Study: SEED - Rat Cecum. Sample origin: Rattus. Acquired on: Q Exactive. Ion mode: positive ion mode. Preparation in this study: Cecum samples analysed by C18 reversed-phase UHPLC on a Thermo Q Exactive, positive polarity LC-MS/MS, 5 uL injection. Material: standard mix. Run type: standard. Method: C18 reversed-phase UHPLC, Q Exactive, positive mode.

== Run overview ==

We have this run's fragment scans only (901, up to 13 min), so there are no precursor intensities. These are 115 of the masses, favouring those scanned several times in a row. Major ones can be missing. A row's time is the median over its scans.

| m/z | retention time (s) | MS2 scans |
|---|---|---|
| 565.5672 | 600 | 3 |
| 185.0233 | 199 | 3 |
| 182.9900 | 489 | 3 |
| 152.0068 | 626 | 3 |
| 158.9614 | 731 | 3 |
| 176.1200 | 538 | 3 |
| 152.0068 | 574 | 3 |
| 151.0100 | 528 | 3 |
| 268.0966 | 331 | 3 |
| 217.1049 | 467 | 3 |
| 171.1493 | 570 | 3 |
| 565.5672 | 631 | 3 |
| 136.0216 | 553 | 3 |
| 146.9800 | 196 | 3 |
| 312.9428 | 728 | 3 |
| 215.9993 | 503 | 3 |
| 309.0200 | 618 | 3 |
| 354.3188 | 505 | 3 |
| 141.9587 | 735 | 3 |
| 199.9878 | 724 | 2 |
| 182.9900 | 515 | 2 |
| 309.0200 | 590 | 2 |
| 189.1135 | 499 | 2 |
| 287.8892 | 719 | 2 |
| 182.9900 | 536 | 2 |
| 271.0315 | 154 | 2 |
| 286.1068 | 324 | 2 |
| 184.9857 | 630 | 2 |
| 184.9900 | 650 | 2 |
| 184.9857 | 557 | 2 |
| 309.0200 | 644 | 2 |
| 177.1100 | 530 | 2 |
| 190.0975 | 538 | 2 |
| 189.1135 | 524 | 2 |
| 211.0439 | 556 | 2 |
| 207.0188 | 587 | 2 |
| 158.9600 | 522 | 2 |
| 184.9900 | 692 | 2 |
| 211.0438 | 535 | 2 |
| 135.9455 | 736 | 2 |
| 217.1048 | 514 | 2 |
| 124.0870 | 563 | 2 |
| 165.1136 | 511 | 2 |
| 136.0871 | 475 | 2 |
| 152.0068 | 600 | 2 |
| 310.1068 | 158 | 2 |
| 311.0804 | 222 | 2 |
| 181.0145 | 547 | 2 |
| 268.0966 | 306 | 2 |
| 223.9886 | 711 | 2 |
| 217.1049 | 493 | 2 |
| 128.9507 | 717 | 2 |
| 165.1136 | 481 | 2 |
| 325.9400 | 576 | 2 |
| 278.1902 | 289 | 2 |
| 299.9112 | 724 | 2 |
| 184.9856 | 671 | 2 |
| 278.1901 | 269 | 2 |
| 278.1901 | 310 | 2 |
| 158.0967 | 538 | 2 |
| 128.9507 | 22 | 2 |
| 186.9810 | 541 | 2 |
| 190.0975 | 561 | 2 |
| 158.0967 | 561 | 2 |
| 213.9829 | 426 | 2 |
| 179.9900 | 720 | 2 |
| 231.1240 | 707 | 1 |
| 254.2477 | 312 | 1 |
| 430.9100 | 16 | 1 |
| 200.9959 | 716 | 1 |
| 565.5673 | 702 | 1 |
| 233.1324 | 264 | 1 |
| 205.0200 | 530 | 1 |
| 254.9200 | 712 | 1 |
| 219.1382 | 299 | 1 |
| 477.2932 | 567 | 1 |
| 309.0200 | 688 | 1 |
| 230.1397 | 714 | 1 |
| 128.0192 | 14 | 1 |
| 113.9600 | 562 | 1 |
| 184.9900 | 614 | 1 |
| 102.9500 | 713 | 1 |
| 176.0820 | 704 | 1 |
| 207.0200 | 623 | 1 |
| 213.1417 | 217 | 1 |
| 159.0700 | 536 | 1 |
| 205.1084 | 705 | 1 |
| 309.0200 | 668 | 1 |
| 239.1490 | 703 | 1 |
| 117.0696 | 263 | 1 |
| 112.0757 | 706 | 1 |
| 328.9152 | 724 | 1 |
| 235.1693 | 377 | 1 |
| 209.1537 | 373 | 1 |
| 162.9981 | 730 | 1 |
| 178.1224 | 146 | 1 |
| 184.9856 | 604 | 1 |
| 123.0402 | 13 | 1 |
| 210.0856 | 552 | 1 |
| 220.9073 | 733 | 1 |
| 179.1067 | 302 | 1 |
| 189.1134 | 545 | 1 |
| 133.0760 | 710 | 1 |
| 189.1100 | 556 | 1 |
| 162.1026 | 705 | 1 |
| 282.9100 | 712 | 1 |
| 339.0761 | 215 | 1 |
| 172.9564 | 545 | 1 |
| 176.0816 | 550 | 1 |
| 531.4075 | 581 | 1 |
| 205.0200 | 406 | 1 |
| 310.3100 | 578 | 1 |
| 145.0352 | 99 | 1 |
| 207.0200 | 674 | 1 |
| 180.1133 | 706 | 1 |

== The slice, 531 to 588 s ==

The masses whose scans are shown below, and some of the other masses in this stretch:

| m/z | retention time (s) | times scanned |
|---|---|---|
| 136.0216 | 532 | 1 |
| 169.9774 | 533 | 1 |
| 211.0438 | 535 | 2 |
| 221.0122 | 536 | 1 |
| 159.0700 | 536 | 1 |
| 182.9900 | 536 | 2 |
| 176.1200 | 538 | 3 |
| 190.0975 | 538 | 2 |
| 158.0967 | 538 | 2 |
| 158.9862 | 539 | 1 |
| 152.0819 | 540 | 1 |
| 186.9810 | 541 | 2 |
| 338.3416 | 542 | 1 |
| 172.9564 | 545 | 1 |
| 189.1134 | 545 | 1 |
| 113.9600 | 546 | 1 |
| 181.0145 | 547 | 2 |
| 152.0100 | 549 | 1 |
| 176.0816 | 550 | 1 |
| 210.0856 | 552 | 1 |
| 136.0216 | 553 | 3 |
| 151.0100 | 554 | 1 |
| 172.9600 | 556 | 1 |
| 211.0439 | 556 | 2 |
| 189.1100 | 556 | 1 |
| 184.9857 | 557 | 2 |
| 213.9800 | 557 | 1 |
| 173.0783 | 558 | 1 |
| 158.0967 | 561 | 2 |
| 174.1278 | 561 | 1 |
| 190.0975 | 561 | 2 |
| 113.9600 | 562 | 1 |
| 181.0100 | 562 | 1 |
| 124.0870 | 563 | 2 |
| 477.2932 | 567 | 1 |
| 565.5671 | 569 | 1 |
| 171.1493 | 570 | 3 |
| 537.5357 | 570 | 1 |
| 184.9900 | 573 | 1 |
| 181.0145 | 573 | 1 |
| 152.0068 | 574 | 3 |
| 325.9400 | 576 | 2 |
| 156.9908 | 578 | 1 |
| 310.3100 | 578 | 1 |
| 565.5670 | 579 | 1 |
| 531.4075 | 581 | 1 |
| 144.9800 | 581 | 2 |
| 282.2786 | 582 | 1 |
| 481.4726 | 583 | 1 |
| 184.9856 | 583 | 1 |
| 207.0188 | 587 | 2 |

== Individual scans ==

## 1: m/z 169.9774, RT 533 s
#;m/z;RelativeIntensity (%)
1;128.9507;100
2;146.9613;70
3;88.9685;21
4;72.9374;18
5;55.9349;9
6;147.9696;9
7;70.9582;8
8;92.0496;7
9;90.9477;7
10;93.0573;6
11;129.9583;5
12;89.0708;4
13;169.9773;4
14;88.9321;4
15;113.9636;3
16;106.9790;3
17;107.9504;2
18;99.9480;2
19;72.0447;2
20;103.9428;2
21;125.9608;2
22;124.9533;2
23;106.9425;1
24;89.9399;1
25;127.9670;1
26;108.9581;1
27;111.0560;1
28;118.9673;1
Reads as inorganic or metal-containing ion.

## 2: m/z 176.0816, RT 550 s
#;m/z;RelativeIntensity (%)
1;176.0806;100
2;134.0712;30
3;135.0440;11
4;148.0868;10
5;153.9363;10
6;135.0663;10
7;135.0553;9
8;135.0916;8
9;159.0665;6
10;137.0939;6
Likely formula C9H9N3O ([M+H]+, ion C9H10N3O+).

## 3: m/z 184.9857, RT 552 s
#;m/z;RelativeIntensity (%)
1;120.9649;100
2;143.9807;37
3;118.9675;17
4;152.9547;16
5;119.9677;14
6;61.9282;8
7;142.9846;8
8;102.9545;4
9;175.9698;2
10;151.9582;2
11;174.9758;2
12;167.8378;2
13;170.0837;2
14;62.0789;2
Reads as inorganic or metal-containing ion.

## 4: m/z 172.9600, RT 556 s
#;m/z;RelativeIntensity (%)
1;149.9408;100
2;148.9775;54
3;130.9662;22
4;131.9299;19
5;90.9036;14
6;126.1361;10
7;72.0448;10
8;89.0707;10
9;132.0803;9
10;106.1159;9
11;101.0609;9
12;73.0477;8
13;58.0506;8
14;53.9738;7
Reads as inorganic or metal-containing ion.

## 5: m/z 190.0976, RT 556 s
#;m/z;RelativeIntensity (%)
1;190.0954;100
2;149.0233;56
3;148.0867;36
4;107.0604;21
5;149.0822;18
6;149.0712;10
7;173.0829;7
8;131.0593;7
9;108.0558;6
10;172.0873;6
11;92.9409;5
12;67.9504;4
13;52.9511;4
Losses from the precursor: H2O to 172.0873, C2H2O to 148.0867.

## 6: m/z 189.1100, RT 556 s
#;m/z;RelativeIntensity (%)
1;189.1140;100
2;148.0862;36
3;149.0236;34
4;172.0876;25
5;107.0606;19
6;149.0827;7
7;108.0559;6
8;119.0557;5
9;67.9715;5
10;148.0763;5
No annotation.

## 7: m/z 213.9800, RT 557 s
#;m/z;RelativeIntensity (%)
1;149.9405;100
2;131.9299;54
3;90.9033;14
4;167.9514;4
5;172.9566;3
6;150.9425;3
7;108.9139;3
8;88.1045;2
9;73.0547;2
Reads as inorganic or metal-containing ion.

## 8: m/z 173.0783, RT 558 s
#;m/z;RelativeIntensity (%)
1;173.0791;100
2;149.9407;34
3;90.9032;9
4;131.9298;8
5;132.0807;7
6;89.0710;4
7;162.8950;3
Reads as inorganic or metal-containing ion.

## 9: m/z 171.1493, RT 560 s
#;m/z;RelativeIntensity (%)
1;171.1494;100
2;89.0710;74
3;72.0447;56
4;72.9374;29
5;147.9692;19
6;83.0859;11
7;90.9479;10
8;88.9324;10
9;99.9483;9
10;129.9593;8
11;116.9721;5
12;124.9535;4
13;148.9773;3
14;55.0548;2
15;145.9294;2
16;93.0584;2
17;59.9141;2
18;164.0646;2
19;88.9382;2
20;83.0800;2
[M+H]+ of C9H18N2O; best candidate, uncertain: 3-Cyclohexyl-1,1-dimethylurea, CN(C)C(=O)NC1CCCCC1.
Assigned peaks: 171.1494: precursor; 89.0710: C3H9N2O+ loss of C6H10; 83.0859: C6H11+ loss of C3H8N2O; 72.0447: C3H6NO+ loss of C6H13N
Structure candidates for C9H18N2O [M+H]+, most likely first: 3-Cyclohexyl-1,1-dimethylurea, CN(C)C(=O)NC1CCCCC1 0.58; something else 0.42

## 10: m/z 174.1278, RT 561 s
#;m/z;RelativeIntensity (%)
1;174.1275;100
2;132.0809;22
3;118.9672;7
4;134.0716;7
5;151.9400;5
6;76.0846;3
Likely formula C12H15N ([M+H]+, ion C12H16N+).

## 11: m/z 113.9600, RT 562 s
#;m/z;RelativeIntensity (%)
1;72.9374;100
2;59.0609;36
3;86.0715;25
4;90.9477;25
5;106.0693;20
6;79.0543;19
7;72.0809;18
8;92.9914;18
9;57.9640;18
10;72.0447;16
Reads as inorganic or metal-containing ion. A better scan would help confirm this.

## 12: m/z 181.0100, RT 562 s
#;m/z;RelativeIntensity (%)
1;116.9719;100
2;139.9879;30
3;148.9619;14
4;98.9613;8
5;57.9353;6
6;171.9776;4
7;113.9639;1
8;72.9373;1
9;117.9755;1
Reads as inorganic or metal-containing ion.

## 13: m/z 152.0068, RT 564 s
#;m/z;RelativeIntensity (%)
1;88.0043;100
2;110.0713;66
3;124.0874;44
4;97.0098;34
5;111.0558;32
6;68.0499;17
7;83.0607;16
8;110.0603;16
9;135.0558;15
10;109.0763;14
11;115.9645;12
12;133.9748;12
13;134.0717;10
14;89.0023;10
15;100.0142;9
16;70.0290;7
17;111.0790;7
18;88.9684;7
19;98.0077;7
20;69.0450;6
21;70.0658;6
Not annotated.

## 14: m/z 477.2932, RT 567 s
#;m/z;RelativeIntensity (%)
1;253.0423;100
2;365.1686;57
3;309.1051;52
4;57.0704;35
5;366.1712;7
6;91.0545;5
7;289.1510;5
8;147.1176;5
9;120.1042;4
Best ion formula, uncertain: C28H43FO3P+.
Assigned peaks: 365.1686: C20H27FO3P+ loss of C8H16; 309.1051: C16H19FO3P+ loss of C12H24; 57.0704: C4H9+
Structure candidates for C28H42FO3P [M+H]+, most likely first: CC(C)(C)c1ccc(OP(=O)(F)Oc2ccc(C(C)(C)C)cc2C(C)(C)C)c(C(C)(C)C)c1 0.49; something else 0.51

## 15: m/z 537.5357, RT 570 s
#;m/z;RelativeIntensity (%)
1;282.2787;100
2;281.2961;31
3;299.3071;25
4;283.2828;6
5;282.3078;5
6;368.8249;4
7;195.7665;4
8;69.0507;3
[M+H]+ of C34H68N2O2; a weak lead is N-[2-(hexadecanoylamino)ethyl]hexadecanamide, CCCCCCCCCCCCCCCC(=O)NCCNC(=O)CCCCCCCCCCCCCCC or something close to it.
Assigned peaks: 282.2787: C18H36NO+; 281.2961: C18H37N2+

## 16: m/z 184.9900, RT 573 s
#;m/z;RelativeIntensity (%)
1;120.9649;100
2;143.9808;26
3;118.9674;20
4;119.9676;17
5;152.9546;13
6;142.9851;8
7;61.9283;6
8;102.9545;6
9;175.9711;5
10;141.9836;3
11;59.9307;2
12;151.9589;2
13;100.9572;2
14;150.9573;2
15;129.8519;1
Reads as inorganic or metal-containing ion.

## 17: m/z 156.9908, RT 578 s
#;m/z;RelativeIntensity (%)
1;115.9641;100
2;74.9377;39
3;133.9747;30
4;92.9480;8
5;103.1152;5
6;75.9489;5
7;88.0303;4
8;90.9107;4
Reads as inorganic or metal-containing ion.

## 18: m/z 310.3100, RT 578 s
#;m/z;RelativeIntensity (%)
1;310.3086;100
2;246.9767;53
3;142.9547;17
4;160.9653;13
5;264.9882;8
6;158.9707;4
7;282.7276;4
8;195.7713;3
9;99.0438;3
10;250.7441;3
The ion is C20H40NO+. May be an in-source fragment.

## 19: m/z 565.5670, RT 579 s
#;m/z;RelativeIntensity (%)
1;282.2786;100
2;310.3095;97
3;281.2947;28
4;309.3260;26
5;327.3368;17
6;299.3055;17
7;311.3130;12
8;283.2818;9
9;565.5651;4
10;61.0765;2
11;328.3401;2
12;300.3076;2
[M+H]+ of C36H72N2O2; probably N-[2-(hexadecanoylamino)ethyl]octadecanamide, CCCCCCCCCCCCCCCCCC(=O)NCCNC(=O)CCCCCCCCCCCCCCC or a near isomer. Class: Fatty Acyls.
Assigned peaks: 565.5651: precursor; 327.3368: C20H43N2O+; 310.3095: C20H40NO+; 309.3260: C20H41N2+; 299.3055: C18H39N2O+; 282.2786: C18H36NO+; 281.2947: C18H37N2+

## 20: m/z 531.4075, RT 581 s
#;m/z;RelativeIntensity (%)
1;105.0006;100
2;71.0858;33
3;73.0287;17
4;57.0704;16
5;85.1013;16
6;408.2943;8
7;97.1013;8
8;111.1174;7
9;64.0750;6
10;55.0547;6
[M+H]+ of C30H58O5S; probably CCCCCCCCCCCCOC(=O)CCSCCC(=O)OCCCCCCC(O)CCCCC or a near isomer. Class: Carboxylic acids and derivatives.
Assigned peaks: 111.1174: C8H15+; 105.0006: C3H5O2S+; 97.1013: C7H13+; 85.1013: C6H13+; 73.0287: C3H5O2+; 71.0858: C5H11+; 57.0704: C4H9+; 55.0547: C4H7+

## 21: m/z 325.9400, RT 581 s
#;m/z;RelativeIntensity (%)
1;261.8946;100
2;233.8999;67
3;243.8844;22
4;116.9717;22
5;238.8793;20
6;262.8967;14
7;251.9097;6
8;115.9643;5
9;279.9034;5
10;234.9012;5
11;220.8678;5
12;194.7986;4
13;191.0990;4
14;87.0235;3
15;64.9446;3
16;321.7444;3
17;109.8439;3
Reads as inorganic or metal-containing ion.

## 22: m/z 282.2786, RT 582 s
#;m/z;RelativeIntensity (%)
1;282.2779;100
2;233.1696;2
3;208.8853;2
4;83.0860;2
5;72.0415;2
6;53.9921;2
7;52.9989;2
Best ion formula, uncertain: C18H36NO+. May be an in-source fragment.

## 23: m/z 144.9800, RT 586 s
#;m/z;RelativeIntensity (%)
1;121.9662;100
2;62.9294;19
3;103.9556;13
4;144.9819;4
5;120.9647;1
Reads as inorganic or metal-containing ion. A better scan would help confirm this.

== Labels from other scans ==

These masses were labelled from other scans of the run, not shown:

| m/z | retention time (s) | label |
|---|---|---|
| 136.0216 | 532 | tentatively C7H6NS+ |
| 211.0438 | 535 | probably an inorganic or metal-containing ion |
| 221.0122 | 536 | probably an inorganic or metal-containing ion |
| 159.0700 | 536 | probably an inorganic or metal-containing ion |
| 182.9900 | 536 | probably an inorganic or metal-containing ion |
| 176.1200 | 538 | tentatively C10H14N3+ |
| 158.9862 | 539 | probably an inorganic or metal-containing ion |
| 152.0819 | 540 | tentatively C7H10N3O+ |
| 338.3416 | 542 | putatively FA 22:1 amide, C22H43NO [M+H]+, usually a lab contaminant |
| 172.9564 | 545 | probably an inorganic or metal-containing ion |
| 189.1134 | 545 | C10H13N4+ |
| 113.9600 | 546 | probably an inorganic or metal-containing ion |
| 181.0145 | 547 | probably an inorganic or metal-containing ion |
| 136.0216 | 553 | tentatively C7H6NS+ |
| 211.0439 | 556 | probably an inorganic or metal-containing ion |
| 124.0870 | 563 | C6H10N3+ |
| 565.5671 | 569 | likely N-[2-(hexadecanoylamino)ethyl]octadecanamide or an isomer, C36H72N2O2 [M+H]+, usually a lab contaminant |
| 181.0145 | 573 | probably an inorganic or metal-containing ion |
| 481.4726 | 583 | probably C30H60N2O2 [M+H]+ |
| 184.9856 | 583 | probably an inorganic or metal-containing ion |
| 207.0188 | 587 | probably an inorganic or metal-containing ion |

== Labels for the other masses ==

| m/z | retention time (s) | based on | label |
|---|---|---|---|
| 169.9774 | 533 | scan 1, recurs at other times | probably an inorganic or metal-containing ion (perhaps background, or a peak's tail) |
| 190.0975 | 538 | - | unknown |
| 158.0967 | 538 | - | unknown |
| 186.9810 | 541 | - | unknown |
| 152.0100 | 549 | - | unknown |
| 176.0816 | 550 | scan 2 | probably C9H9N3O [M+H]+ |
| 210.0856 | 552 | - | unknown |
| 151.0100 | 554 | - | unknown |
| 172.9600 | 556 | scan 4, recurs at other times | probably an inorganic or metal-containing ion (perhaps background, or a peak's tail) |
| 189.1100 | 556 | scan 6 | unknown |
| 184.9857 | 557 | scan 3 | probably an inorganic or metal-containing ion |
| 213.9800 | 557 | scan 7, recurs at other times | probably an inorganic or metal-containing ion (perhaps background, or a peak's tail) |
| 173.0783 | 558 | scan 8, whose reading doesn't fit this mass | unknown |
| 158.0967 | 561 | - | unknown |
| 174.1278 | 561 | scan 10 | probably C12H15N [M+H]+ |
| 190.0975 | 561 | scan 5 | unknown |
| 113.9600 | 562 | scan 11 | probably an inorganic or metal-containing ion |
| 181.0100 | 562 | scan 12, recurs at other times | probably an inorganic or metal-containing ion (perhaps background, or a peak's tail) |
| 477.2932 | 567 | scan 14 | tentatively C28H43FO3P+ |
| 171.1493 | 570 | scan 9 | tentatively 3-Cyclohexyl-1,1-dimethylurea, C9H18N2O [M+H]+ |
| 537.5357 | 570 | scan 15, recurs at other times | tentatively N-[2-(hexadecanoylamino)ethyl]hexadecanamide or an isomer, C34H68N2O2 [M+H]+, usually a lab contaminant (perhaps background, or a peak's tail) |
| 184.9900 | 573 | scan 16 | probably an inorganic or metal-containing ion |
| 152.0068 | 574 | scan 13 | unknown |
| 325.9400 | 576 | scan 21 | probably an inorganic or metal-containing ion |
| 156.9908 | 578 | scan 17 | probably an inorganic or metal-containing ion |
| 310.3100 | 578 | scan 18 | probably C20H40NO+ |
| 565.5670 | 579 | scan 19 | likely N-[2-(hexadecanoylamino)ethyl]octadecanamide or an isomer, C36H72N2O2 [M+H]+, usually a lab contaminant |
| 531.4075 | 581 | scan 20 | likely CCCCCCCCCCCCOC(=O)CCSCCC(=O)OCCCCCCC(O)CCCCC or an isomer, C30H58O5S [M+H]+, usually a lab contaminant |
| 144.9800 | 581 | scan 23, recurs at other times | probably an inorganic or metal-containing ion (perhaps background, or a peak's tail) |
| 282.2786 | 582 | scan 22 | tentatively C18H36NO+ |